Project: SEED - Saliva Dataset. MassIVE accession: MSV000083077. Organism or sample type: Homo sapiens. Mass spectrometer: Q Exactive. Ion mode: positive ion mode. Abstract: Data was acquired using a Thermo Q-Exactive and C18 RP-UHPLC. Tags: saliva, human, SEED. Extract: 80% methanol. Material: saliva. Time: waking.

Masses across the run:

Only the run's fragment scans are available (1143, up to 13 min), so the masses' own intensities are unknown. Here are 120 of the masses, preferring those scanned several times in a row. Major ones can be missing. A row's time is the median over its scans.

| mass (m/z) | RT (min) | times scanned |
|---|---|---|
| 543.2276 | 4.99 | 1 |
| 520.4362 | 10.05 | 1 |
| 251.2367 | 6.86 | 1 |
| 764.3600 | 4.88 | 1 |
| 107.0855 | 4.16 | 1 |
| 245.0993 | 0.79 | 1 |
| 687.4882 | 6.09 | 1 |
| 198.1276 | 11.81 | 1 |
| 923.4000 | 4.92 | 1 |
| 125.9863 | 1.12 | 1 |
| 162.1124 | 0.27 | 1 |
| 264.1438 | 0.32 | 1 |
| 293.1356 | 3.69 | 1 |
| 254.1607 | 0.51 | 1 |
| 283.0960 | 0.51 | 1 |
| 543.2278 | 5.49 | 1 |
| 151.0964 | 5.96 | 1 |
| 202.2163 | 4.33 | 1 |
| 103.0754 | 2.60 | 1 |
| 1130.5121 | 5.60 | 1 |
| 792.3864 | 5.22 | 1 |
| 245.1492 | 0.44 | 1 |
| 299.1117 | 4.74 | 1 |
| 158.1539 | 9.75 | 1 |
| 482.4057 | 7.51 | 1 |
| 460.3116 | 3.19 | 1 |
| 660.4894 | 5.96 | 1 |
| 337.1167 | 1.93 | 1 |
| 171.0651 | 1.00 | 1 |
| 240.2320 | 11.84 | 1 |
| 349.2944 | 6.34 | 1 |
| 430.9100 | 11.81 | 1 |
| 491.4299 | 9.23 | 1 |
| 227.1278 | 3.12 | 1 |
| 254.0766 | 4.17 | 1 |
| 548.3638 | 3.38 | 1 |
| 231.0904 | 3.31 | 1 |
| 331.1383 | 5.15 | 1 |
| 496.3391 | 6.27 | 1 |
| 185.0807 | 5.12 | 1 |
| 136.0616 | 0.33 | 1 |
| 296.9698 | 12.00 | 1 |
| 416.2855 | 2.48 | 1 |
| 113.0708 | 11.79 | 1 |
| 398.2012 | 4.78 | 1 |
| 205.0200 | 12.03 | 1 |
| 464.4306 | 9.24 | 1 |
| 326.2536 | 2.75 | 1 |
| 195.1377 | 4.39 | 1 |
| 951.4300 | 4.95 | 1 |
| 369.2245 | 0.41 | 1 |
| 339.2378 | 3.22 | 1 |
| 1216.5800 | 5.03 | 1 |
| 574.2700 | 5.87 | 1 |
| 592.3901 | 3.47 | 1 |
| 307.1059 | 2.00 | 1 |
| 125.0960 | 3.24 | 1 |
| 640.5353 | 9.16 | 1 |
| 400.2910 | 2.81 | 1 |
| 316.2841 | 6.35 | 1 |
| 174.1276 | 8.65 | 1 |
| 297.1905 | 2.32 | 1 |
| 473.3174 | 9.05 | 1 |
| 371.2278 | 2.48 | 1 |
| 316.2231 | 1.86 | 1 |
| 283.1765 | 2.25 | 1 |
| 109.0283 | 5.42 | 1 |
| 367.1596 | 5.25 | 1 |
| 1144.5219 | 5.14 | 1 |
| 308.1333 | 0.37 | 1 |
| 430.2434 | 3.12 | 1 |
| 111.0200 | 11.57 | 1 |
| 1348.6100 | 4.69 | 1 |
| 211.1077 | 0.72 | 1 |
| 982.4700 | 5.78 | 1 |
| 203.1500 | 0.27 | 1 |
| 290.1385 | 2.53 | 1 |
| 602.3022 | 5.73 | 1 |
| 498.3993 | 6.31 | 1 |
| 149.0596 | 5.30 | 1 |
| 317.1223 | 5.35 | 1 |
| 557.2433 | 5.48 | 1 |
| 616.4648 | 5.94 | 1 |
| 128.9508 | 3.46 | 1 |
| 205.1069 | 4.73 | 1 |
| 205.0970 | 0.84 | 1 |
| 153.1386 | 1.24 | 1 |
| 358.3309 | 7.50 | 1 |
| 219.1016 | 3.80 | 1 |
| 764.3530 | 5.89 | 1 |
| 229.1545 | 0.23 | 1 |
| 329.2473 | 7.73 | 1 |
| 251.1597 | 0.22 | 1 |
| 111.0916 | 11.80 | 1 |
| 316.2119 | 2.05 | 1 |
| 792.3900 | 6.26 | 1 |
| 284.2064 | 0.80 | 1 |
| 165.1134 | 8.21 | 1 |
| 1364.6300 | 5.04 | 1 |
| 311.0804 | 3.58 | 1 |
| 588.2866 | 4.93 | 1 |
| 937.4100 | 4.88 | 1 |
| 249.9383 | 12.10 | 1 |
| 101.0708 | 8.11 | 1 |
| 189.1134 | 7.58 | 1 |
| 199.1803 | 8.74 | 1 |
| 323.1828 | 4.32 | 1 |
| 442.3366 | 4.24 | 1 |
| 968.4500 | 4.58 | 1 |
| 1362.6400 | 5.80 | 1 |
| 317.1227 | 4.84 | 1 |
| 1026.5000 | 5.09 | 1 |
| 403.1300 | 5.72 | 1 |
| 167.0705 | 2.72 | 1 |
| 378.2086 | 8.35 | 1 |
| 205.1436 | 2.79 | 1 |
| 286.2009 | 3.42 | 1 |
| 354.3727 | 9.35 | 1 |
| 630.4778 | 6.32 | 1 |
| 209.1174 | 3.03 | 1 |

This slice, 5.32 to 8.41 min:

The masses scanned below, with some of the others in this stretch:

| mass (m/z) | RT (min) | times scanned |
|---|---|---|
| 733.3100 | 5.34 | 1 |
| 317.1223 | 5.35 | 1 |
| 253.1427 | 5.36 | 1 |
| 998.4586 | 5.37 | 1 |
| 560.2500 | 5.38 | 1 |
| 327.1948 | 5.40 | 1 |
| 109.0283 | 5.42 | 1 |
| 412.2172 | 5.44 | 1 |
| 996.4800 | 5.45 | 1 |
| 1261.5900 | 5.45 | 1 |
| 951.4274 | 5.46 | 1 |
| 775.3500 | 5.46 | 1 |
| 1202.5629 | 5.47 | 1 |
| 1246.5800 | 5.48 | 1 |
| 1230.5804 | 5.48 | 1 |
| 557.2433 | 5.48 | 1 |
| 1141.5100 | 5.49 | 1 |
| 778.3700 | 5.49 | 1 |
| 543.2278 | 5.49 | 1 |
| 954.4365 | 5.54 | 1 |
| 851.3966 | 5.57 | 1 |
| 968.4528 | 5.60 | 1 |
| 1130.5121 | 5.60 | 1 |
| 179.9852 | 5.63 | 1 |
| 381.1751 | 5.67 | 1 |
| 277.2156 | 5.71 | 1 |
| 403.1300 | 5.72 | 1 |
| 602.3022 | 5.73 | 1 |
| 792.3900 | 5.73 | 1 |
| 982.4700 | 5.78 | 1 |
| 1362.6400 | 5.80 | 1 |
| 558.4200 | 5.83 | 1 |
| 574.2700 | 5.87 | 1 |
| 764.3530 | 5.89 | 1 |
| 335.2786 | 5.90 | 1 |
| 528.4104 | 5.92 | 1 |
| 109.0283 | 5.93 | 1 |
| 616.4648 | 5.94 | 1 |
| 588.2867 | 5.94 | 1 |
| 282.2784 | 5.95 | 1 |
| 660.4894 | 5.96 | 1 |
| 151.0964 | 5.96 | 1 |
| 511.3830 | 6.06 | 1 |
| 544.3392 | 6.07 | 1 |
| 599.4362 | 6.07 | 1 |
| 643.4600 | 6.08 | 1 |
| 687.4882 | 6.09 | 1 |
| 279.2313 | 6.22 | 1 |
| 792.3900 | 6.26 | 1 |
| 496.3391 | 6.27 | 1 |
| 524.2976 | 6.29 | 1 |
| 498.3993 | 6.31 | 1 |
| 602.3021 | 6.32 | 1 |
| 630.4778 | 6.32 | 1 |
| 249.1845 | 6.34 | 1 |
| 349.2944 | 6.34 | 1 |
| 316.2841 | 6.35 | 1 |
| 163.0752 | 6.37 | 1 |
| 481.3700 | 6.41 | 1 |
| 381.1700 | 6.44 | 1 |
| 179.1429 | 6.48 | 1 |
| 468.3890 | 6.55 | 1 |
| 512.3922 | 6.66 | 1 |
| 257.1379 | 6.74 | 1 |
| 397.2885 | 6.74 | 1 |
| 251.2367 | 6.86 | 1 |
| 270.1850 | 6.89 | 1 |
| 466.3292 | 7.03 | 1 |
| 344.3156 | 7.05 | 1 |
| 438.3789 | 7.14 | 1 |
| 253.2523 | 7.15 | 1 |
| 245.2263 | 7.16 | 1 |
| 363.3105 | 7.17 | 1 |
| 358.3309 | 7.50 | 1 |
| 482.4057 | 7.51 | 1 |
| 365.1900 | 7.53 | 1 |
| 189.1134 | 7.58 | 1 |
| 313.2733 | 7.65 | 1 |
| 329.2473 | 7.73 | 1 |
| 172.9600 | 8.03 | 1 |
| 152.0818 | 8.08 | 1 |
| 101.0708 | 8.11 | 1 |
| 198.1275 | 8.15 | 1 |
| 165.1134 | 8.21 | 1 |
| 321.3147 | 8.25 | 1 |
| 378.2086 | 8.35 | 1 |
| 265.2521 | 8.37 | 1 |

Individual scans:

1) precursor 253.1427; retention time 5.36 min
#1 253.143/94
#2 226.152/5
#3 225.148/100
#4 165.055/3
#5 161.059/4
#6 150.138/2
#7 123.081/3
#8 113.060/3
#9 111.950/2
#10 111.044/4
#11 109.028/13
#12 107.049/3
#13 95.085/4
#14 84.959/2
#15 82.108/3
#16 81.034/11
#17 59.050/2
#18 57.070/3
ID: C14H21O4+; most likely C14H20O4 as [M+H]+. No structure assigned.
Peak assignments: 81.034 C5H5O+; 95.085 C7H11+; 109.028 C6H5O2+; 225.148 C13H21O3+; 253.143 C14H21O4+ (precursor)
Candidates for C14H20O4 [M+H]+, with the chance of each: CCCCCCCc1cc(OC)c(C=O)c(=O)o1 (in silico): 0.08; 3,5-ditert-butyl-4-hydroxy-6-oxopyran-2-carbaldehyde, CC(C)(C)c1c(C=O)oc(=O)c(C(C)(C)C)c1O: 0.04; not listed: 0.88

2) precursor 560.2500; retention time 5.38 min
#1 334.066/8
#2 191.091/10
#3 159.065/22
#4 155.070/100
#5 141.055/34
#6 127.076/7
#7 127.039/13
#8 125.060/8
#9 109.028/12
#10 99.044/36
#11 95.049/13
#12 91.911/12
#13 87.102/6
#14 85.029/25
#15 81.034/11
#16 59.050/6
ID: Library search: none. Formula candidates: C29H38NO10+, score 0.34. Small ions: 159.065 C7H11O4+, 155.070 C8H11O3+, 141.055 C7H9O3+, 125.060 C7H9O2+, 99.044 C5H7O2+, 95.049 C6H7O+, 85.029 C4H5O2+, 81.034 C5H5O+, 59.050 C3H7O+.

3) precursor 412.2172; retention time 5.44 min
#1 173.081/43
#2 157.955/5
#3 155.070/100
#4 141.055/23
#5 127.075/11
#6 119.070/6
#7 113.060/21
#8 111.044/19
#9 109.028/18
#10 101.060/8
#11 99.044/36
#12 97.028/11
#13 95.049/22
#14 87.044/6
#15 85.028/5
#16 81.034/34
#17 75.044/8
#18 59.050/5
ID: C17H34NO10+; most likely C17H30O10 as [M+NH4]+. No structure assigned.
Peak assignments: 59.050 C3H7O+; 75.044 C3H7O2+; 81.034 C5H5O+; 85.028 C4H5O2+; 87.044 C4H7O2+; 95.049 C6H7O+; 97.028 C5H5O2+; 99.044 C5H7O2+; 101.060 C5H9O2+; 109.028 C6H5O2+; 111.044 C6H7O2+; 113.060 C6H9O2+; 119.070 C5H11O3+; 127.075 C7H11O2+; 141.055 C7H9O3+; 155.070 C8H11O3+; 173.081 C8H13O4+

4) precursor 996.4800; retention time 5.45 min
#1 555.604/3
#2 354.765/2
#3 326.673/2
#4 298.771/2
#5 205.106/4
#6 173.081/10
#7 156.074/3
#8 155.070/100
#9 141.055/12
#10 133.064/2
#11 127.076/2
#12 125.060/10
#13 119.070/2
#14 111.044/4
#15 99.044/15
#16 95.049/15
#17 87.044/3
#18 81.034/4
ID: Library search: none. Formula: undetermined. Small ions: 155.070 C8H11O3+, 141.055 C7H9O3+, 125.060 C7H9O2+, 99.044 C5H7O2+, 95.049 C6H7O+.

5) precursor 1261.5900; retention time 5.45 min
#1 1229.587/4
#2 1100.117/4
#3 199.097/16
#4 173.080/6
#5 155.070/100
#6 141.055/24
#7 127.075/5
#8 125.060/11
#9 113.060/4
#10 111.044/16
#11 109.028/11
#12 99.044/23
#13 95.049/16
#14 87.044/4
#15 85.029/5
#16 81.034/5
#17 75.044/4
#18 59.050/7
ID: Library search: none. Formula: undetermined. Small ions: 155.070 C8H11O3+, 141.055 C7H9O3+, 125.060 C7H9O2+, 111.044 C6H7O2+, 109.028 C6H5O2+, 99.044 C5H7O2+, 95.049 C6H7O+, 81.034 C5H5O+, 59.050 C3H7O+.

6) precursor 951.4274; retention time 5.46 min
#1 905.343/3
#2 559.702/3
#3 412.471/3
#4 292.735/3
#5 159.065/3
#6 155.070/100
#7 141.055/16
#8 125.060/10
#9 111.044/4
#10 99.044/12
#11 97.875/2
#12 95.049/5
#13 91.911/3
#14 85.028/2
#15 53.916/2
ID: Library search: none. Formula: undetermined. Small ions: 155.070 C8H11O3+, 141.055 C7H9O3+, 125.060 C7H9O2+, 99.044 C5H7O2+, 95.049 C6H7O+.

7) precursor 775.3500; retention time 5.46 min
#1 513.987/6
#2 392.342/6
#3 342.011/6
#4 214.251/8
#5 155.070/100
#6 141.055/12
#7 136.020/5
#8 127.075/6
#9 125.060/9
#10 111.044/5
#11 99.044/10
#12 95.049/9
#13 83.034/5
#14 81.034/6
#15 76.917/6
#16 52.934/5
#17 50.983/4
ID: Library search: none. Formula: undetermined. Small ions: 155.070 C8H11O3+, 141.055 C7H9O3+, 125.060 C7H9O2+, 111.044 C6H7O2+, 99.044 C5H7O2+, 95.049 C6H7O+, 81.034 C5H5O+.

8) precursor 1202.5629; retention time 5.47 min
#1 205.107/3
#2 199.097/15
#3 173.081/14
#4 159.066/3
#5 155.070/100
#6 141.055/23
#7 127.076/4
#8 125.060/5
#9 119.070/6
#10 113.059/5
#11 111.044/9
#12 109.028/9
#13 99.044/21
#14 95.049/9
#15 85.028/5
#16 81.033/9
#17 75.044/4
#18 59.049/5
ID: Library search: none. Formula: undetermined. Small ions: 155.070 C8H11O3+, 141.055 C7H9O3+, 119.070 C5H11O3+, 111.044 C6H7O2+, 109.028 C6H5O2+, 99.044 C5H7O2+, 95.049 C6H7O+, 81.033 C5H5O+.

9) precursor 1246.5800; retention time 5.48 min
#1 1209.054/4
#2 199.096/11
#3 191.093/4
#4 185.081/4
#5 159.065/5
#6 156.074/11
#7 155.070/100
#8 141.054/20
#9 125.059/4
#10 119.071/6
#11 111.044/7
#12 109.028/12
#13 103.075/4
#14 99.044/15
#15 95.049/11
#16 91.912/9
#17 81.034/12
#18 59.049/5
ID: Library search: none. Formula: undetermined. Small ions: 159.065 C7H11O4+, 155.070 C8H11O3+, 141.054 C7H9O3+, 119.071 C5H11O3+, 111.044 C6H7O2+, 109.028 C6H5O2+, 99.044 C5H7O2+, 95.049 C6H7O+, 81.034 C5H5O+, 59.049 C3H7O+.

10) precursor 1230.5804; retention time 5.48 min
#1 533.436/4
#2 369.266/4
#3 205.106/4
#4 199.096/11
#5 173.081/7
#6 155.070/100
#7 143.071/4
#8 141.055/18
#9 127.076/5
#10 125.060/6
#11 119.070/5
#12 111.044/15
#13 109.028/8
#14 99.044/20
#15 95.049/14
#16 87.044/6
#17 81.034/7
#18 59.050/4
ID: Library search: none. Formula: undetermined. Small ions: 155.070 C8H11O3+, 141.055 C7H9O3+, 125.060 C7H9O2+, 119.070 C5H11O3+, 111.044 C6H7O2+, 109.028 C6H5O2+, 99.044 C5H7O2+, 95.049 C6H7O+, 87.044 C4H7O2+, 81.034 C5H5O+.

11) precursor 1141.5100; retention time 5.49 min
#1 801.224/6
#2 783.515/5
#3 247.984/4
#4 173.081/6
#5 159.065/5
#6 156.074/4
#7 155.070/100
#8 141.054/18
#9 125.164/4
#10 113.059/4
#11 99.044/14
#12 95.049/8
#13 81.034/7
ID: Best ion formula, uncertain: C48H85O30+. Another ion of the same compound would help confirm this.
Peak assignments: 81.034 C5H5O+; 95.049 C6H7O+; 99.044 C5H7O2+; 141.054 C7H9O3+; 155.070 C8H11O3+; 159.065 C7H11O4+; 173.081 C8H13O4+

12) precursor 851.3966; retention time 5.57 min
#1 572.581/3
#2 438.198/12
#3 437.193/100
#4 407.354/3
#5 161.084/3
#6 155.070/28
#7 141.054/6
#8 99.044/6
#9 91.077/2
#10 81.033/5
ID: Composition C48H60NaO12+; not identified further.
Peak assignments: 81.033 C5H5O+; 99.044 C5H7O2+; 141.054 C7H9O3+; 155.070 C8H11O3+; 437.193 C24H30NaO6+

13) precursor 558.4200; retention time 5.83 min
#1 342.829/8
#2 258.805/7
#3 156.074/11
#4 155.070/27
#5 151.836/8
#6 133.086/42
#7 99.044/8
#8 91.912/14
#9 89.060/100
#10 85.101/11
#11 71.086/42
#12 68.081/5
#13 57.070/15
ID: C27H60NO10+; most likely C27H56O10 as [M+NH4]+. No structure assigned.
Peak assignments: 57.070 C4H9+; 71.086 C5H11+; 85.101 C6H13+; 89.060 C4H9O2+; 99.044 C5H7O2+; 133.086 C6H13O3+; 155.070 C8H11O3+
Candidates for C27H56O10 [M+NH4]+, with the chance of each: CCCCCCCCCOCCOCCOCCOCCOCCOCCOCCOCCOCCO: 0.46; not listed: 0.54

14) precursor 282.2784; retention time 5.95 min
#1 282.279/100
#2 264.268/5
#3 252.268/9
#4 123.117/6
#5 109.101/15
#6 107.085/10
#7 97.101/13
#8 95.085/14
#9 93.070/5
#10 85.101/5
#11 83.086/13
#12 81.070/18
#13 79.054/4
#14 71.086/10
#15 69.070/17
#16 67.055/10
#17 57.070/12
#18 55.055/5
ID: Composition C18H36NO+; not identified further. May be an in-source fragment.
Peak assignments: 55.055 C4H7+; 57.070 C4H9+; 67.055 C5H7+; 69.070 C5H9+; 71.086 C5H11+; 79.054 C6H7+; 81.070 C6H9+; 83.086 C6H11+; 85.101 C6H13+; 93.070 C7H9+; 95.085 C7H11+; 97.101 C7H13+; 107.085 C8H11+; 109.101 C8H13+; 123.117 C9H15+; 252.268 C17H34N+; 264.268 C18H34N+; 282.279 C18H36NO+ (precursor)

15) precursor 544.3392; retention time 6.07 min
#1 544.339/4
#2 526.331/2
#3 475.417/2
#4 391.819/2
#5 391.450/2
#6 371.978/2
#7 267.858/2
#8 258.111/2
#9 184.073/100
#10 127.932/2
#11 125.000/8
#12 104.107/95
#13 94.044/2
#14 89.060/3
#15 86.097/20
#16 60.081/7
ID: LPC 20:4, C28H50NO7P, [M+H]+; lysophosphatidylcholine by its class-specific fragments.
Peak assignments: 60.081 C3H10N+; 86.097 C5H12N+; 104.107 C5H14NO+; 125.000 C2H6O4P+; 184.073 C5H15NO4P+; 544.339 C28H51NO7P+ (precursor)

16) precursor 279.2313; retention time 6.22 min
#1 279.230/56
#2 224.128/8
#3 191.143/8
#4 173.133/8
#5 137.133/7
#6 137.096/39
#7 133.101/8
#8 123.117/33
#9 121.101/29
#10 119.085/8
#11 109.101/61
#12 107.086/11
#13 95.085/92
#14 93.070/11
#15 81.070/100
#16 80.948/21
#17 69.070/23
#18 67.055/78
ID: C18H30O2, [M+H]+: FA 18:3 or an isomer (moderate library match).
Peak assignments: 67.055 C5H7+; 69.070 C5H9+; 81.070 C6H9+; 93.070 C7H9+; 95.085 C7H11+; 109.101 C8H13+; 121.101 C9H13+; 123.117 C9H15+; 137.133 C10H17+; 279.230 C18H31O2+ (precursor)

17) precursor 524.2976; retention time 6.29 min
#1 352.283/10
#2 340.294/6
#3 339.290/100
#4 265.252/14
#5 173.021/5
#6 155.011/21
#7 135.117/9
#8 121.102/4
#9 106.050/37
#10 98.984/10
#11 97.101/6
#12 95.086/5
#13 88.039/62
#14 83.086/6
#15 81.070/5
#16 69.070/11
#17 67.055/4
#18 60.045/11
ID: Level 3: C24H46NO9P | [M+H]+ | LPS 18:1 or isomer.
Peak assignments: 81.070 C6H9+; 88.039 C3H6NO2+; 98.984 H4O4P+; 106.050 C3H8NO3+; 121.102 C9H13+; 155.011 C3H8O5P+; 173.021 C3H10O6P+; 265.252 C18H33O+; 339.290 C21H39O3+; 352.283 C21H38NO3+

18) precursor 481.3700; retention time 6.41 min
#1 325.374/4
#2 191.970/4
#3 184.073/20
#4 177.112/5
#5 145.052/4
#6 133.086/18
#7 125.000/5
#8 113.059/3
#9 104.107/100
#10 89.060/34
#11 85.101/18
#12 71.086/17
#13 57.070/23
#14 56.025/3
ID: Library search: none. Formula: undetermined. Small ions: 133.086 C6H13O3+, 104.107 C5H14NO+, 89.060 C4H9O2+, 85.101 C6H13+, 71.086 C5H11+, 57.070 C4H9+. Possible markers: 133.086 (polyethylene glycol unit), 104.107 (choline), 89.060 (polyethylene glycol unit).

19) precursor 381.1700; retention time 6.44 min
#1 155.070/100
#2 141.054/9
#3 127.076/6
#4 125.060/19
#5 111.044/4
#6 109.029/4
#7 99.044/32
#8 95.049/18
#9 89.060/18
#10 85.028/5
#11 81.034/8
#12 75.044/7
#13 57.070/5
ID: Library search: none. Formula candidates: C23H25O5+, score 0.88. If right, neutral C23H24O5, [M+H]+. If C23H25O5+: fragments: 155.070 C8H11O3+, 141.054 C7H9O3+, 127.076 C7H11O2+, 125.060 C7H9O2+, 111.044 C6H7O2+, 99.044 C5H7O2+, 95.049 C6H7O+, 85.028 C4H5O2+, 81.034 C5H5O+, 75.044 C3H7O2+, 57.070 C4H9+.

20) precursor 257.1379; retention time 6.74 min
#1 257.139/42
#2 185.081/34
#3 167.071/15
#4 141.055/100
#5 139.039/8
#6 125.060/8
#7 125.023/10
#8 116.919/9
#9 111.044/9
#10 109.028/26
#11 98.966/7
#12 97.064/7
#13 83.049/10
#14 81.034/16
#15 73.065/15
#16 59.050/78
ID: Level 4: C13H20O5 | [M+H]+.
Peak assignments: 59.050 C3H7O+; 73.065 C4H9O+; 81.034 C5H5O+; 83.049 C5H7O+; 97.064 C6H9O+; 109.028 C6H5O2+; 111.044 C6H7O2+; 125.023 C6H5O3+; 125.060 C7H9O2+; 139.039 C7H7O3+; 141.055 C7H9O3+; 167.071 C9H11O3+; 185.081 C9H13O4+; 257.139 C13H21O5+ (precursor)

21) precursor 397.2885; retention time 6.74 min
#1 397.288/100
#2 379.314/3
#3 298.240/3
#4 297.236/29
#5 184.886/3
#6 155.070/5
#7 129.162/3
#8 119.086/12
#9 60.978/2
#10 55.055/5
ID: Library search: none. Formula: undetermined. Small ions: 155.070 C8H11O3+, 119.086 C9H11+, 55.055 C4H7+.

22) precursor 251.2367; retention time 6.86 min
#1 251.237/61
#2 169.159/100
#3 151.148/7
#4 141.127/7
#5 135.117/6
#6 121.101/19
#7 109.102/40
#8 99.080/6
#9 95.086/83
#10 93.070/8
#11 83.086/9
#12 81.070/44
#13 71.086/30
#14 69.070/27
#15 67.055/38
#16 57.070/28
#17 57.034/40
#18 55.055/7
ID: Composition C17H31O+; not identified further. Class: Organooxygen compounds.
Peak assignments: 55.055 C4H7+; 57.034 C3H5O+; 57.070 C4H9+; 67.055 C5H7+; 69.070 C5H9+; 71.086 C5H11+; 81.070 C6H9+; 83.086 C6H11+; 93.070 C7H9+; 95.086 C7H11+; 99.080 C6H11O+; 109.102 C8H13+; 121.101 C9H13+; 135.117 C10H15+; 141.127 C9H17O+; 151.148 C11H19+; 169.159 C11H21O+; 251.237 C17H31O+ (precursor)

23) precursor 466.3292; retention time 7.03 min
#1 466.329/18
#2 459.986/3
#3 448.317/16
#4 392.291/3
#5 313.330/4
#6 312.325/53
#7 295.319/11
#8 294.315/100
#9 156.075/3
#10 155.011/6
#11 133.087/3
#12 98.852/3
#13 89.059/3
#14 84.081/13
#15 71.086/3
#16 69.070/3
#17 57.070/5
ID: C23H49NO6P+; most likely C23H48NO6P as [M+H]+. No structure assigned.
Peak assignments: 57.070 C4H9+; 84.081 C5H10N+; 155.011 C3H8O5P+; 294.315 C20H40N+; 312.325 C20H42NO+; 448.317 C23H47NO5P+; 466.329 C23H49NO6P+ (precursor)
Candidates for C23H48NO6P [M+H]+, with the chance of each: CCCCCCCCC=CCCCCCCCCNCCOP(=O)(O)OCC(O)CO (in silico): 0.09; not listed: 0.91

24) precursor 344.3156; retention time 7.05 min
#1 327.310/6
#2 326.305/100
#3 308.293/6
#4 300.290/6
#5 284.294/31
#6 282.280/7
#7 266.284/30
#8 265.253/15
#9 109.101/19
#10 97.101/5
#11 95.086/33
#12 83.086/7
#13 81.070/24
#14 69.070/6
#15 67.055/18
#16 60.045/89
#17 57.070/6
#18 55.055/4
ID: Lipid Cer 20:0;O2 (C20H41NO3, [M+H]+); chains and positions are not fixed.
Peak assignments: 55.055 C4H7+; 57.070 C4H9+; 60.045 C2H6NO+; 67.055 C5H7+; 69.070 C5H9+; 81.070 C6H9+; 83.086 C6H11+; 95.086 C7H11+; 97.101 C7H13+; 109.101 C8H13+; 265.253 C18H33O+; 266.284 C18H36N+; 282.280 C18H36NO+; 284.294 C18H38NO+; 300.290 C18H38NO2+; 308.293 C20H38NO+; 326.305 C20H40NO2+

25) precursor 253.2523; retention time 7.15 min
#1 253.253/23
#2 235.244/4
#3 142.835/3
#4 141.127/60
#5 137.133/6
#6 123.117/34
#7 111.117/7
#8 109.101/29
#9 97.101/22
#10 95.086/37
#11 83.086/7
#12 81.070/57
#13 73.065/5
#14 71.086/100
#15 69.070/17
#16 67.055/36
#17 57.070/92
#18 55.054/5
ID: Composition C17H33O+; not identified further.
Peak assignments: 55.054 C4H7+; 57.070 C4H9+; 67.055 C5H7+; 69.070 C5H9+; 71.086 C5H11+; 73.065 C4H9O+; 81.070 C6H9+; 83.086 C6H11+; 95.086 C7H11+; 97.101 C7H13+; 109.101 C8H13+; 111.117 C8H15+; 123.117 C9H15+; 137.133 C10H17+; 141.127 C9H17O+; 253.253 C17H33O+ (precursor)

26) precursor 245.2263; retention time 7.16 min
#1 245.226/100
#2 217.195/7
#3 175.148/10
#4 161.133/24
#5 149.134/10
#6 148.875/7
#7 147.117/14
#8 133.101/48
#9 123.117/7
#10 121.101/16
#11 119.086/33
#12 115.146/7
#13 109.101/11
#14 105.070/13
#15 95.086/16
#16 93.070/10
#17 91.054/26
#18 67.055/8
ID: Composition C18H29+; not identified further.
Peak assignments: 67.055 C5H7+; 91.054 C7H7+; 93.070 C7H9+; 95.086 C7H11+; 105.070 C8H9+; 109.101 C8H13+; 119.086 C9H11+; 121.101 C9H13+; 123.117 C9H15+; 133.101 C10H13+; 147.117 C11H15+; 161.133 C12H17+; 175.148 C13H19+; 217.195 C16H25+; 245.226 C18H29+ (precursor)
Candidates for C18H30O [M+H-H2O]+, with the chance of each: octadeca-7,9,12,15-tetraen-6-ol, CCC=CCC=CCC=CC=CC(O)CCCCC: 0.25; octadeca-3,6,10,12-tetraen-9-ol, CCC=CCC=CCC(O)C=CC=CCCCCC: 0.06; octadeca-4,6,9,12-tetraen-3-ol, CCCCCC=CCC=CCC=CC=CC(O)CC: 0.04; not listed: 0.65

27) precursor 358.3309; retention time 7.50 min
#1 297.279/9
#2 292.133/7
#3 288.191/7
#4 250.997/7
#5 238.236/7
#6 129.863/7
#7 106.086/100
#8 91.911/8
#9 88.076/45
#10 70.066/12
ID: [M+H]+ of C21H43NO3; probably N,N-bis(2-hydroxyethyl)heptadecanamide, CCCCCCCCCCCCCCCCC(=O)N(CCO)CCO or a near isomer.
Peak assignments: 70.066 C4H8N+; 88.076 C4H10NO+; 106.086 C4H12NO2+; 297.279 C19H37O2+

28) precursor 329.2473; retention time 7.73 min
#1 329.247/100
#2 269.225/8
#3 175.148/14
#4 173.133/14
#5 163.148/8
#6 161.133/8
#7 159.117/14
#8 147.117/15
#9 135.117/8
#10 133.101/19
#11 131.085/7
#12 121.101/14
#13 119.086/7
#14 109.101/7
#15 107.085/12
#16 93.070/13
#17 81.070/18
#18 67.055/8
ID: Composition C22H33O2+; not identified further.
Peak assignments: 67.055 C5H7+; 81.070 C6H9+; 93.070 C7H9+; 107.085 C8H11+; 109.101 C8H13+; 119.086 C9H11+; 121.101 C9H13+; 131.085 C10H11+; 133.101 C10H13+; 135.117 C10H15+; 147.117 C11H15+; 159.117 C12H15+; 161.133 C12H17+; 163.148 C12H19+; 173.133 C13H17+; 175.148 C13H19+; 269.225 C20H29+; 329.247 C22H33O2+ (precursor)

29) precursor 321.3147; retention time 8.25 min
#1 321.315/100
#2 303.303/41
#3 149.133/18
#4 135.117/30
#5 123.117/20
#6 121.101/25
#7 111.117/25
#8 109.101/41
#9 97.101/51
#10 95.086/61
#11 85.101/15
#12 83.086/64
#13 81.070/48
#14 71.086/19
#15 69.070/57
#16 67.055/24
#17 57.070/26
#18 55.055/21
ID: Composition C22H41O+; not identified further.
Peak assignments: 55.055 C4H7+; 57.070 C4H9+; 67.055 C5H7+; 69.070 C5H9+; 71.086 C5H11+; 81.070 C6H9+; 83.086 C6H11+; 85.101 C6H13+; 95.086 C7H11+; 97.101 C7H13+; 109.101 C8H13+; 111.117 C8H15+; 121.101 C9H13+; 123.117 C9H15+; 135.117 C10H15+; 149.133 C11H17+; 321.315 C22H41O+ (precursor)

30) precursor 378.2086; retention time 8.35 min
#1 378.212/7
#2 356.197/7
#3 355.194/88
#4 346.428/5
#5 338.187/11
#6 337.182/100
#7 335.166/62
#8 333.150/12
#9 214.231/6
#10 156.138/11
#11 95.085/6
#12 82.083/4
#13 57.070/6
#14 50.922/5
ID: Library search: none. Formula: undetermined. Losses from the precursor: C2H7N to 333.150. Small ions: 156.138 C9H18NO+, 95.085 C7H11+, 57.070 C4H9+.

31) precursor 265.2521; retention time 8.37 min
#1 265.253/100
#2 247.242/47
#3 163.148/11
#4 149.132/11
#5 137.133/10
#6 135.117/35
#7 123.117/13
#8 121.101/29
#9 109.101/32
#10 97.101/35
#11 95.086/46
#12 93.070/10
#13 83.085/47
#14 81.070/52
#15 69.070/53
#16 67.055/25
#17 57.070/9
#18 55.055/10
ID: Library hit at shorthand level: FA 18:1 | C18H34O2 | [M+H-H2O]+.
Peak assignments: 55.055 C4H7+; 57.070 C4H9+; 67.055 C5H7+; 69.070 C5H9+; 81.070 C6H9+; 83.085 C6H11+; 93.070 C7H9+; 95.086 C7H11+; 97.101 C7H13+; 109.101 C8H13+; 121.101 C9H13+; 123.117 C9H15+; 135.117 C10H15+; 137.133 C10H17+; 149.132 C11H17+; 163.148 C12H19+; 247.242 C18H31+; 265.253 C18H33O+ (precursor)

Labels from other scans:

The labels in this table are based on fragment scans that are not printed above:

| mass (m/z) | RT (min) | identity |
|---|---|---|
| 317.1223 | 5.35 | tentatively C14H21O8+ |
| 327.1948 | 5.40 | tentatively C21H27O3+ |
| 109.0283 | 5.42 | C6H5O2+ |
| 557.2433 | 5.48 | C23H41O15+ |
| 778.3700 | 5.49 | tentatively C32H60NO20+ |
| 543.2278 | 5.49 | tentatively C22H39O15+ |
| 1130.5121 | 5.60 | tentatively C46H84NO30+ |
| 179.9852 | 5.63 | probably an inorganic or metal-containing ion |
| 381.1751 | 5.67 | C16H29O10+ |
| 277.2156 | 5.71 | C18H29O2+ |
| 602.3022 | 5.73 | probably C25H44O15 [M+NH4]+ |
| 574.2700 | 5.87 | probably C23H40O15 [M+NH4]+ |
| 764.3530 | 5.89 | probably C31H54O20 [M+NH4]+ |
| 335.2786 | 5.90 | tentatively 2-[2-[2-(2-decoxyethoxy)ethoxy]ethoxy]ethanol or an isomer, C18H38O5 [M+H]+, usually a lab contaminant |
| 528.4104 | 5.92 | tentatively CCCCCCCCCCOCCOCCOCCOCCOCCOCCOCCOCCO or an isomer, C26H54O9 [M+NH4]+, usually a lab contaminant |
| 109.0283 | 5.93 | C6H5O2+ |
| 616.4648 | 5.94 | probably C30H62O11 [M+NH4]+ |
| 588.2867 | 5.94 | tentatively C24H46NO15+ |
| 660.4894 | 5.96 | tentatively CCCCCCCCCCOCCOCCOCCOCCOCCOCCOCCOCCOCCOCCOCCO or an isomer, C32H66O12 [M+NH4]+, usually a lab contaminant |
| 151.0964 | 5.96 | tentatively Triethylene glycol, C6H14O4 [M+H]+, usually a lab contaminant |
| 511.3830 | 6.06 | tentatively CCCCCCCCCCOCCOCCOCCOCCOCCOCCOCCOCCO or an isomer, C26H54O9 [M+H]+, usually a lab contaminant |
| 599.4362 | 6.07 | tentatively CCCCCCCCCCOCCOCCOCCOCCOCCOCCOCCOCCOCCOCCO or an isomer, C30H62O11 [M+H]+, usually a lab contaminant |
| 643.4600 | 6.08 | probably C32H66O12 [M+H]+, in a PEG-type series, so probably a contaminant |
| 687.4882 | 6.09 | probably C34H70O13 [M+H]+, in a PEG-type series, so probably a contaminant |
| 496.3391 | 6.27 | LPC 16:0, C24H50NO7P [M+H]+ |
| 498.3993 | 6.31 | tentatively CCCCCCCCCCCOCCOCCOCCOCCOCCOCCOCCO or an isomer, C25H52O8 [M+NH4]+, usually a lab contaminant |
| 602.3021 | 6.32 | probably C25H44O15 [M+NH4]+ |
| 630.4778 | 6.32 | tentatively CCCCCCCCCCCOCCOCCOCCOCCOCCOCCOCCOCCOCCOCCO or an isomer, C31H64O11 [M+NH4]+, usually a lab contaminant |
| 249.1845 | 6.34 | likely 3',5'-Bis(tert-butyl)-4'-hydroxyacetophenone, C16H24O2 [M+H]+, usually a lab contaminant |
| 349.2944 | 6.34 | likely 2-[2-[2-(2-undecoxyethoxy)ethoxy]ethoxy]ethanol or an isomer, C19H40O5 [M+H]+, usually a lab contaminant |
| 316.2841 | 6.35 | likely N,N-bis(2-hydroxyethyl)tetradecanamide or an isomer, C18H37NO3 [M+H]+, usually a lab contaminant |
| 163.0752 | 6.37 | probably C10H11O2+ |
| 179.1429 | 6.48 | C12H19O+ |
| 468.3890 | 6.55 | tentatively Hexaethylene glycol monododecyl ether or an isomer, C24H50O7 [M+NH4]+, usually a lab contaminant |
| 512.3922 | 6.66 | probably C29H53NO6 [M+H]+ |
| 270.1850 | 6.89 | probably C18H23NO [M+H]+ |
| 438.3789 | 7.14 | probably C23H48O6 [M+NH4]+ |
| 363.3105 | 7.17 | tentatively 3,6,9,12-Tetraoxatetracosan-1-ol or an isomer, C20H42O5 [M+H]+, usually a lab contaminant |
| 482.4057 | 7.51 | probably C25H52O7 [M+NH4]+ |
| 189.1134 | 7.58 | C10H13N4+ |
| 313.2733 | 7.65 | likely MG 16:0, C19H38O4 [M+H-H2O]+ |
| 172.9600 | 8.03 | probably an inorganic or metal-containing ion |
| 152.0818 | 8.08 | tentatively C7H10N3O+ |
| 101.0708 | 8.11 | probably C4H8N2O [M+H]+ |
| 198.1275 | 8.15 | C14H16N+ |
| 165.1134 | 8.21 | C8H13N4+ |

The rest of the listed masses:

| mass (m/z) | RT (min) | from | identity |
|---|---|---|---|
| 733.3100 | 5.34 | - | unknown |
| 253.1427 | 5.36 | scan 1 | probably C14H20O4 [M+H]+ |
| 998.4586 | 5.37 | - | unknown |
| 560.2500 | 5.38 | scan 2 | unknown |
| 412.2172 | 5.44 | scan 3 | probably C17H30O10 [M+NH4]+ |
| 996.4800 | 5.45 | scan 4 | unknown |
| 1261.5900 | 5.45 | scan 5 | unknown |
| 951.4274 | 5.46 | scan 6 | unknown |
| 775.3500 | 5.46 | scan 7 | unknown |
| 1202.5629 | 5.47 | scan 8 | unknown |
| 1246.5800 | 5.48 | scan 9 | unknown |
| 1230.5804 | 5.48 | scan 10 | unknown |
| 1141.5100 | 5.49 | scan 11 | tentatively C48H85O30+ |
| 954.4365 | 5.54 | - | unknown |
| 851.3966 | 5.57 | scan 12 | C48H60NaO12+ |
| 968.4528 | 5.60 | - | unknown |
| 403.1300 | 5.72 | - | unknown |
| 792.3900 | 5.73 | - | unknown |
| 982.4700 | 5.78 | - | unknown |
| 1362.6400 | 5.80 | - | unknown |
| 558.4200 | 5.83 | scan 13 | probably C27H56O10 [M+NH4]+ |
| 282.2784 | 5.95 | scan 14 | C18H36NO+ |
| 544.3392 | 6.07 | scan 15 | LPC 20:4, C28H50NO7P [M+H]+ |
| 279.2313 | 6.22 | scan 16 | tentatively FA 18:3 or an isomer, C18H30O2 [M+H]+ |
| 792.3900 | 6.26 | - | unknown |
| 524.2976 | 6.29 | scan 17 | tentatively LPS 18:1 or an isomer, C24H46NO9P [M+H]+ |
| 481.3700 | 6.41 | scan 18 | unknown |
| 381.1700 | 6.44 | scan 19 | unknown |
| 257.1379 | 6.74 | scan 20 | probably C13H20O5 [M+H]+ |
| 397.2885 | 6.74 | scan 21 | unknown |
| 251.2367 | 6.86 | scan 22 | C17H31O+ |
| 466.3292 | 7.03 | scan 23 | probably C23H48NO6P [M+H]+ |
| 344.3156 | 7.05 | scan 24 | Cer 20:0;O2, C20H41NO3 [M+H]+ |
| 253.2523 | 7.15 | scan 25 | C17H33O+ |
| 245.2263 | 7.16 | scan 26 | C18H29+ |
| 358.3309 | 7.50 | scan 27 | likely N,N-bis(2-hydroxyethyl)heptadecanamide or an isomer, C21H43NO3 [M+H]+ |
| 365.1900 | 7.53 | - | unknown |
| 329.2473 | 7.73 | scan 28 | C22H33O2+ |
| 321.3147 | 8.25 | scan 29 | C22H41O+ |
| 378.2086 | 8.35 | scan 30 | unknown |
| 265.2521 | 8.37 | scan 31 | putatively FA 18:1, C18H34O2 [M+H-H2O]+ |